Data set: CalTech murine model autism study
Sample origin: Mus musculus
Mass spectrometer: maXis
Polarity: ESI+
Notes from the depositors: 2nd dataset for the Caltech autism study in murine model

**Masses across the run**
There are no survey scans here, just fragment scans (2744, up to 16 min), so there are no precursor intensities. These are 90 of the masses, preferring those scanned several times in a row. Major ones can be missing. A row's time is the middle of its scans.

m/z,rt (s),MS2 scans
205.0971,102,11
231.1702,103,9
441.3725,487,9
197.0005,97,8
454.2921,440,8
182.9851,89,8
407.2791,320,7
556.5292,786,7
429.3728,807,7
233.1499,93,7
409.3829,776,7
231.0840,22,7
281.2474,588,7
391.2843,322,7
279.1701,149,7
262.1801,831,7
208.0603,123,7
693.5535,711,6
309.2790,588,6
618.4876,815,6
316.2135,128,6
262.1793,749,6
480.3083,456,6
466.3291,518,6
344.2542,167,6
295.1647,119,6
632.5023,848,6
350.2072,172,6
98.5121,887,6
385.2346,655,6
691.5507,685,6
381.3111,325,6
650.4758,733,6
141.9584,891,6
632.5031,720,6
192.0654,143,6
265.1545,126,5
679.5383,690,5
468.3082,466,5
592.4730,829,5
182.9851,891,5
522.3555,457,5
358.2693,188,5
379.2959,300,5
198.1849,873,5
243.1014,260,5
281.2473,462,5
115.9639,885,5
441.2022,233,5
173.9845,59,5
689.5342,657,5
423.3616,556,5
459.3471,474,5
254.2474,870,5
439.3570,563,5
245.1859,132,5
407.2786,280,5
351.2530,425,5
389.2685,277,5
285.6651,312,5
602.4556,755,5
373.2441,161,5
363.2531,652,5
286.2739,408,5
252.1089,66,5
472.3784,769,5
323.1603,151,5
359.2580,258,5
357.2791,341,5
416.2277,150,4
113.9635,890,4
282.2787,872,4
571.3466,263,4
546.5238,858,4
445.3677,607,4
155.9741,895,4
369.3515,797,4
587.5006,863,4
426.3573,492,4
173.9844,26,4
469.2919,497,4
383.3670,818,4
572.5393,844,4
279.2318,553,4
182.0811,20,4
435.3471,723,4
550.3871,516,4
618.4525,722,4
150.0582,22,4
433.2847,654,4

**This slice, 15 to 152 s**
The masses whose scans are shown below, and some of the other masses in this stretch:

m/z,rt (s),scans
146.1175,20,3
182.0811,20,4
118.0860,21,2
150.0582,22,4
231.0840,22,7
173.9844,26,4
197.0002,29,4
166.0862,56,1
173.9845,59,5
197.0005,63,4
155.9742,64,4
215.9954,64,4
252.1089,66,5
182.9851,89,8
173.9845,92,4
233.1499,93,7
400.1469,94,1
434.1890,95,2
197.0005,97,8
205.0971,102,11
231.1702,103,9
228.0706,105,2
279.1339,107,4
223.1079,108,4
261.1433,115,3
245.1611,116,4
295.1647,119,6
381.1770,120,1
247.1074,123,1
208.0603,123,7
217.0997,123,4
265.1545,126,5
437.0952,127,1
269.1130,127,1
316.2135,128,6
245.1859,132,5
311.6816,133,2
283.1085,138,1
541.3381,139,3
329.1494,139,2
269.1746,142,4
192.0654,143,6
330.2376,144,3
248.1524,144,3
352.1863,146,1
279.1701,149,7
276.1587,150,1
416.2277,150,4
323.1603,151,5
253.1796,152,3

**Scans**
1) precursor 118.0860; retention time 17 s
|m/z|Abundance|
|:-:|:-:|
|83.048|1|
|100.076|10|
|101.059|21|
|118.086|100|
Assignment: Ion formula C5H12NO2+; adduct and structure open. Estimated probability 1.00.
Peak assignments:
  m/z 100.076 C5H10NO+ loss of H2O
  m/z 101.059 C5H9O2+ loss of NH3
  m/z 118.086 C5H12NO2+ (precursor)

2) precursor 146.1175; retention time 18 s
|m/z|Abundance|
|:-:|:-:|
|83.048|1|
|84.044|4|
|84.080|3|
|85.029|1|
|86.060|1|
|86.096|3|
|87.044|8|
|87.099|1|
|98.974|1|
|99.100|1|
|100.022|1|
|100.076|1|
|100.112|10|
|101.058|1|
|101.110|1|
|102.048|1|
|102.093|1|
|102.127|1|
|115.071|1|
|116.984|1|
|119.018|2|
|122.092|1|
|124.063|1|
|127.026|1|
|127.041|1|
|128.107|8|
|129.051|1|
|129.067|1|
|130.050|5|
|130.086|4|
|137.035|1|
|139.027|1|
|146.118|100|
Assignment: Ion formula C7H16NO2+; adduct and structure open. Estimated probability 1.00.
Peak assignments:
  m/z 84.044 C4H6NO+
  m/z 84.080 C5H10N+ loss of C2H6O2
  m/z 86.060 C4H8NO+ loss of C3H8O
  m/z 86.096 C5H12N+ loss of C2H4O2
  m/z 87.044 C4H7O2+ loss of C3H9N
  m/z 100.076 C5H10NO+ loss of C2H6O
  m/z 100.112 C6H14N+ loss of CH2O2
  m/z 102.127 C6H16N+ loss of CO2
  m/z 128.107 C7H14NO+ loss of H2O
  m/z 130.086 C6H12NO2+ loss of CH4
  m/z 146.118 C7H16NO2+ (precursor)

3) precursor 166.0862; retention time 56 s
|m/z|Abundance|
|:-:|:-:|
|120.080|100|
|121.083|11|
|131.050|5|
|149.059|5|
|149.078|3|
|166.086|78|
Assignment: Putatively Phenylalanine (C9H11NO2, [M+H]+): NC(Cc1ccccc1)C(=O)O. Class: Organic acids and derivatives > Carboxylic acids and derivatives.
Peak assignments:
  m/z 120.080 C8H10N+ loss of CH2O2
  m/z 131.050 C9H7O+ loss of H2O + NH3
  m/z 149.059 C9H9O2+ loss of NH3
  m/z 166.086 C9H12NO2+ (precursor)

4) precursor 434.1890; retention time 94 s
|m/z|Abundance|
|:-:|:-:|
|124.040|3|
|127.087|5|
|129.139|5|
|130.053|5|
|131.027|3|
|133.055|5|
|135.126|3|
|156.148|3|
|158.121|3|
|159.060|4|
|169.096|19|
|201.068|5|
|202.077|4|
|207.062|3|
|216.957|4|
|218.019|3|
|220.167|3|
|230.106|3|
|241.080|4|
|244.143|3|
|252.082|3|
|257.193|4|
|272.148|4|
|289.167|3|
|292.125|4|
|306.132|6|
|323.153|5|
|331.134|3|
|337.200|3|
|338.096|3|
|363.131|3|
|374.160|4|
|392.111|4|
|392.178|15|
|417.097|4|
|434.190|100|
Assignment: Losses from the precursor: C2H2O to 392.178. By mass alone: 129.139 C7H17N2+.

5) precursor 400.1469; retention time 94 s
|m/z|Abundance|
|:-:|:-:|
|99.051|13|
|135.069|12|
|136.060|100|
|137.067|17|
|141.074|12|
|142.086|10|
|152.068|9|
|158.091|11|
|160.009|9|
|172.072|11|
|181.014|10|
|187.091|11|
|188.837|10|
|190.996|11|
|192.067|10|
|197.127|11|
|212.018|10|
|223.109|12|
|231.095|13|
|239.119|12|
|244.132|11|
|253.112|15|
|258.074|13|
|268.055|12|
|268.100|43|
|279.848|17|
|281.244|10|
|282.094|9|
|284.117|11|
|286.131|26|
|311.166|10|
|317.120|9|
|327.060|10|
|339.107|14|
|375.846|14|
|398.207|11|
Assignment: By mass alone: 172.072 C6H10N3O3+, 142.086 C7H12NO2+.

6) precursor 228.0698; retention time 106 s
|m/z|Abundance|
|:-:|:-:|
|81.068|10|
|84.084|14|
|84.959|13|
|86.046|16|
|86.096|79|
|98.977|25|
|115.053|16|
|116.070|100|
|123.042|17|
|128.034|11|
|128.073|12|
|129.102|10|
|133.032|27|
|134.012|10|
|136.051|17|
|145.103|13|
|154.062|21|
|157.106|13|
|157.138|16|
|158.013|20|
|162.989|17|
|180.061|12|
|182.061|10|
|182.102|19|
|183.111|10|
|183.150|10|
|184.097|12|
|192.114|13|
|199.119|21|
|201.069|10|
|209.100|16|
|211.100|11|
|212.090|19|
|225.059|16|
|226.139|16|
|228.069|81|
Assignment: By mass alone: 128.034 C5H6NO3+, 86.096 C5H12N+. Often a marker: 86.096 (leucine or isoleucine immonium); isomers are possible.

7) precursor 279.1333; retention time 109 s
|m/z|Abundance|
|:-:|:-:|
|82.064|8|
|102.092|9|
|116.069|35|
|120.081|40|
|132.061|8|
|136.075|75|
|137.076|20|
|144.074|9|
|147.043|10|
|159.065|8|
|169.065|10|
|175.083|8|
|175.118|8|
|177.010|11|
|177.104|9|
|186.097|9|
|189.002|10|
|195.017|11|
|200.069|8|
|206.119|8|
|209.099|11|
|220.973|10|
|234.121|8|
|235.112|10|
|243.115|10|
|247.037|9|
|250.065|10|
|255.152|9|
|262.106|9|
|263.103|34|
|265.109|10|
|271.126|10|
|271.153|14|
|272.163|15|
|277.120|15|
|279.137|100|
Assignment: Losses from the precursor: NH3 to 262.106. By mass alone: 159.065 C7H11O4+, 136.075 C8H10NO+, 120.081 C8H10N+. Often a marker: 136.075 (tyrosine immonium), 120.081 (phenylalanine immonium); isomers are possible.

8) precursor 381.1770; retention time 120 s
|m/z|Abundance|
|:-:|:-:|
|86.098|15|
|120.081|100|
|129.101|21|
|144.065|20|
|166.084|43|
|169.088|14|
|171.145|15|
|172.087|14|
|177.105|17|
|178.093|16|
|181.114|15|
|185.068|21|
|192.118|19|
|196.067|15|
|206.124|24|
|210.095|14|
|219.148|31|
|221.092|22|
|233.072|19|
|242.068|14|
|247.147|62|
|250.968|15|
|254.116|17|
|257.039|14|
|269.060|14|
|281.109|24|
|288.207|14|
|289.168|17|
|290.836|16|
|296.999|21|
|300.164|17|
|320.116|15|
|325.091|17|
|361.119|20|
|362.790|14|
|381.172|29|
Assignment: By mass alone: 172.087 C10H10N3+, 120.081 C8H10N+. Often a marker: 120.081 (phenylalanine immonium); isomers are possible.

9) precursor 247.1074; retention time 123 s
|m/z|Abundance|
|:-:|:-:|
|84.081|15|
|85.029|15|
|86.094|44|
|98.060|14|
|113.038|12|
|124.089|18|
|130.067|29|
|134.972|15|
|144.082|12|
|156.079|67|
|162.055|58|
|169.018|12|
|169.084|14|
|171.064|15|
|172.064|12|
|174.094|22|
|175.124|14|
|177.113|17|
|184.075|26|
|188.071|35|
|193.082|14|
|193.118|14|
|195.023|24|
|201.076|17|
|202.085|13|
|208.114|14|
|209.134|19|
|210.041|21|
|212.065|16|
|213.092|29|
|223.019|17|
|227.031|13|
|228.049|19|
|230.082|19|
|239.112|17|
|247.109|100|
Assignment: Losses from the precursor: NH3 to 230.082, CH3NO to 202.085. By mass alone: 98.060 C5H8NO+.

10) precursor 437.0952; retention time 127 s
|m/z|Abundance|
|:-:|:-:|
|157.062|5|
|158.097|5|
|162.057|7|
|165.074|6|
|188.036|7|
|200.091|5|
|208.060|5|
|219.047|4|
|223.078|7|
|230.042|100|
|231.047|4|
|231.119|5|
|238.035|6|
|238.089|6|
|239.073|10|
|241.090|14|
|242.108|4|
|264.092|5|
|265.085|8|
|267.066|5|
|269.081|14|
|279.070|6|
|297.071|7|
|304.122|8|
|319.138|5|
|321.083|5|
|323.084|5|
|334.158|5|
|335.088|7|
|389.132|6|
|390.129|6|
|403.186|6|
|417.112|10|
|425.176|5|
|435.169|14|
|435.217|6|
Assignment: Ion C20H18N2NaO8+, likely [2M+Na]+ of C10H9NO4; structure open. This ion alone may not settle the call. Estimated probability 0.91.
Peak assignments:
  m/z 157.062 C9H10NaO+
  m/z 208.060 C10H10NO4+
  m/z 230.042 C10H9NNaO4+
  m/z 269.081 C16H13O4+
  m/z 297.071 C12H13N2O7+
  m/z 321.083 C16H14N2NaO4+

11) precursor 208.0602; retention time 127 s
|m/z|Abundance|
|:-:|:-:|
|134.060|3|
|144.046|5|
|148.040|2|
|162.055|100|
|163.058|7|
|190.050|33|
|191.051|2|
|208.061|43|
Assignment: Appears at about the same time as scan 10, and together they fit one molecule, C10H9NO4, as [2M+Na]+ there and [M+H]+ here. The ion is then C10H10NO4+.
Peak assignments:
  m/z 162.055 C9H8NO2+ loss of CH2O2
  m/z 190.050 C10H8NO3+ loss of H2O
  m/z 208.061 C10H10NO4+ (precursor)
Possible structures for C10H9NO4 [M+H]+ (probability):
  2-(6-hydroxy-2-oxo-1,3-dihydroindol-3-yl)acetic acid, O=C(O)CC1C(=O)Nc2cc(O)ccc21: 8%
  2-(7-hydroxy-2-oxo-1,3-dihydroindol-3-yl)acetic acid, O=C(O)CC1C(=O)Nc2c(O)cccc21: 7%
  2-(5-hydroxy-2-oxo-1,3-dihydroindol-3-yl)acetic acid, O=C(O)CC1C(=O)Nc2ccc(O)cc21 (in silico): 5%
  other: 80%

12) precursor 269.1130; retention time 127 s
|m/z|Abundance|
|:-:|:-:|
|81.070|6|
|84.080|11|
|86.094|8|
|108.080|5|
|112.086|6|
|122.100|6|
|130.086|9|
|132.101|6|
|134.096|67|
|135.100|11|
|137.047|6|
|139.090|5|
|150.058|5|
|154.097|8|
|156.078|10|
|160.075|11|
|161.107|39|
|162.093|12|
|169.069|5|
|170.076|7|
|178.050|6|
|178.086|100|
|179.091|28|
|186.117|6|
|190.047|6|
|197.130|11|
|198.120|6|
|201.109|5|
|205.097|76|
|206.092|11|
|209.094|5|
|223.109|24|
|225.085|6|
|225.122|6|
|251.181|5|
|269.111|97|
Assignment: Ion C12H17N2O5+, likely [M+H]+ of C12H16N2O5; structure open. Estimated probability 0.94. Likely class: Carboxylic acids and derivatives.
Peak assignments:
  m/z 81.070 C6H9+
  m/z 84.080 C5H10N+
  m/z 108.080 C7H10N+
  m/z 130.086 C6H12NO2+
  m/z 132.101 C6H14NO2+
  m/z 134.096 C9H12N+
  m/z 161.107 C10H13N2+
  m/z 178.050 C9H8NO3+ loss of C3H9NO2
  m/z 178.086 C10H12NO2+ loss of C2H5NO3
  m/z 205.097 C11H13N2O2+ loss of CH2O2 + H2O
  m/z 269.111 C12H17N2O5+ (precursor)
Possible structures for C12H16N2O5 [M+H]+ (probability):
  NC(CCCCn1c(C=O)ccc1C(=O)O)C(=O)O (in silico): 18%
  other: 82%

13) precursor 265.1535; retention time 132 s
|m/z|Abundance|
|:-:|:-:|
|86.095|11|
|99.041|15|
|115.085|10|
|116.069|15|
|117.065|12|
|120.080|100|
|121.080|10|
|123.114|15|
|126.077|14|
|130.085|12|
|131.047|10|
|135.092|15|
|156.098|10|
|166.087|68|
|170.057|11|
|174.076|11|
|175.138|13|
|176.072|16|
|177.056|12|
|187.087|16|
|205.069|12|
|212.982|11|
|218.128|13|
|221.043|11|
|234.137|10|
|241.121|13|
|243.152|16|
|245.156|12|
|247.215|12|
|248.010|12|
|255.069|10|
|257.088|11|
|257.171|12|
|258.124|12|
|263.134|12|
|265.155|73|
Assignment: Ion formula C14H21N2O3+; adduct and structure open. A better scan would help confirm this.

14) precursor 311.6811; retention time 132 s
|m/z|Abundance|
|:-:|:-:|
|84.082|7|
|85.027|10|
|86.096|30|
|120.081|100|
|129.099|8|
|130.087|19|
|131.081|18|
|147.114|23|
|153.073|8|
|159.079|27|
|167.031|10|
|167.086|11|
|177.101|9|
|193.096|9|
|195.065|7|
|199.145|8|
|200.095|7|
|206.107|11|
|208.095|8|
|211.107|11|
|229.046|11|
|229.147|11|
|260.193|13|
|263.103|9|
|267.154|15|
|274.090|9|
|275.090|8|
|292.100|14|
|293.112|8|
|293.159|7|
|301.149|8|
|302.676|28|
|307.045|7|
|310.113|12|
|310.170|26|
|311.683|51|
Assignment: By mass alone: 86.096 C5H12N+. Often a marker: 86.096 (leucine or isoleucine immonium); isomers are possible.

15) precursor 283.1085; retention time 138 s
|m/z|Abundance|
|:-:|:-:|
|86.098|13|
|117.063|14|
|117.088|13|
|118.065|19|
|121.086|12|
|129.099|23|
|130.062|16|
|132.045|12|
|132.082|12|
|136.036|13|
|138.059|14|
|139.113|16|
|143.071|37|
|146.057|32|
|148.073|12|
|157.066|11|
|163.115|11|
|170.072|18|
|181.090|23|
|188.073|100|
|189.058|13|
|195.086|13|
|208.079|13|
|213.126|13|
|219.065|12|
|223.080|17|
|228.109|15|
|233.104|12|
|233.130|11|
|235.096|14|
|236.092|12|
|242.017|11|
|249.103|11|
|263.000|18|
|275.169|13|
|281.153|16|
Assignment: By mass alone: 118.065 C8H8N+.

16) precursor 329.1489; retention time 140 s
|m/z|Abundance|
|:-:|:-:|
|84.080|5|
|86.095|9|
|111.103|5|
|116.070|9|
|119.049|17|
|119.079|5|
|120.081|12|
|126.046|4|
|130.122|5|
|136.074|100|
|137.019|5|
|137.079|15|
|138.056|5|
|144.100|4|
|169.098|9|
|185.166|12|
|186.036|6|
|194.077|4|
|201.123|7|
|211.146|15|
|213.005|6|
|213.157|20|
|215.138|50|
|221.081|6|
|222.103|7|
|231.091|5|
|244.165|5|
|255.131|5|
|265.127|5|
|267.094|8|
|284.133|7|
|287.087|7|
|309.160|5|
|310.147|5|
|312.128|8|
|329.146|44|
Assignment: Ion formula probably C18H21N2O4+.

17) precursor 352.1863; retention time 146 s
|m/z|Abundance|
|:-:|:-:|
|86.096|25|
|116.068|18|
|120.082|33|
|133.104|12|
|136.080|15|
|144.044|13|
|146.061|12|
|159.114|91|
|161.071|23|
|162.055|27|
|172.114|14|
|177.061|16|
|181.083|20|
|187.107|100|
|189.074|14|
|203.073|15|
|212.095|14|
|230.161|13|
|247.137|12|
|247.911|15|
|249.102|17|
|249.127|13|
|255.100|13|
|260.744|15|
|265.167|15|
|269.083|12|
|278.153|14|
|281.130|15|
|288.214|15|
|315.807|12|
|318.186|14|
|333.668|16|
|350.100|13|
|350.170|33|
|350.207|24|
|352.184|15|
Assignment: By mass alone: 144.044 C9H6NO+, 86.096 C5H12N+. Often a marker: 86.096 (leucine or isoleucine immonium); isomers are possible.

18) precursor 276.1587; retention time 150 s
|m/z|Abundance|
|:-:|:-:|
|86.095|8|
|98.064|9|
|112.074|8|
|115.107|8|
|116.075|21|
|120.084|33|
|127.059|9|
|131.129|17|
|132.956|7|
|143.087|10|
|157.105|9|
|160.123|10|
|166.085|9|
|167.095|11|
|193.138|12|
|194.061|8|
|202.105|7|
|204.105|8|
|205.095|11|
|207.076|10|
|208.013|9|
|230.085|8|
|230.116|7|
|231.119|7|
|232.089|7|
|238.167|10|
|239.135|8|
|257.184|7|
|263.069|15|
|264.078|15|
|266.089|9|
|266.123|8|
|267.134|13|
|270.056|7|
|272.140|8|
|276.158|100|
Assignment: Losses from the precursor: C2H6O to 230.116. By mass alone: 131.129 C5H15N4+.

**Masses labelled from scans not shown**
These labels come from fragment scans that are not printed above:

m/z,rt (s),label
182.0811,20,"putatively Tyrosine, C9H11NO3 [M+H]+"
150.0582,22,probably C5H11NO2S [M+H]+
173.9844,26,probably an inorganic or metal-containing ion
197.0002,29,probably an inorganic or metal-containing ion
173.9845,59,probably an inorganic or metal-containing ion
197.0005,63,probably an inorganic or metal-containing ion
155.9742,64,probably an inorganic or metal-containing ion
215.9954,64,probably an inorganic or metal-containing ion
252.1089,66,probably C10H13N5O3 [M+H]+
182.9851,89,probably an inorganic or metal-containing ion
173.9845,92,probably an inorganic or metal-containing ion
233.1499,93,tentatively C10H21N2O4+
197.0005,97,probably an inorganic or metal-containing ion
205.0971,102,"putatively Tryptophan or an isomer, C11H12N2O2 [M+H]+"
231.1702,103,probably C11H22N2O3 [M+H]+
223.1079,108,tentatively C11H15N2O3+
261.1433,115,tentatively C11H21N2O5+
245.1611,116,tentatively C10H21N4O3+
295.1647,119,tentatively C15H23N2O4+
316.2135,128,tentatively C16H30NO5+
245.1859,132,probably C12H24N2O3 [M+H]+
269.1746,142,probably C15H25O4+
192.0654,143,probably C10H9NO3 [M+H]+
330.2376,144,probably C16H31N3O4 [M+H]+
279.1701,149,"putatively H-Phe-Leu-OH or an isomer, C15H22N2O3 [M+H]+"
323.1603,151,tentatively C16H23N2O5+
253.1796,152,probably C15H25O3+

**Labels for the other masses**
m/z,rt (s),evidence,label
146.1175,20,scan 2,C7H16NO2+
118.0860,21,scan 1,C5H12NO2+
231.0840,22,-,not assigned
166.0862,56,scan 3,"putatively Phenylalanine, C9H11NO2 [M+H]+"
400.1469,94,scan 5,not assigned
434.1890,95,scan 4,not assigned
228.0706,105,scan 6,not assigned
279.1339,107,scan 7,not assigned
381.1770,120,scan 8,not assigned
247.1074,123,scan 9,not assigned
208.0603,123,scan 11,probably C10H9NO4 [M+H]+
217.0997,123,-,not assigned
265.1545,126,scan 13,probably C14H21N2O3+
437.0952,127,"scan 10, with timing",probably [2M+Na]+ of the molecule that gives 208.0603 (C10H9NO4)
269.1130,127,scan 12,probably C12H16N2O5 [M+H]+
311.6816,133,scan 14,not assigned
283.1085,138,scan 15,not assigned
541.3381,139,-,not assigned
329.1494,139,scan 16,tentatively C18H21N2O4+
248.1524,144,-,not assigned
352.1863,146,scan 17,not assigned
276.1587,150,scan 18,not assigned
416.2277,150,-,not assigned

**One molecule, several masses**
- At 123 s, 2 masses probably come from one molecule, C10H9NO4: 208.0603 [M+H]+ and 437.0952 [2M+Na]+.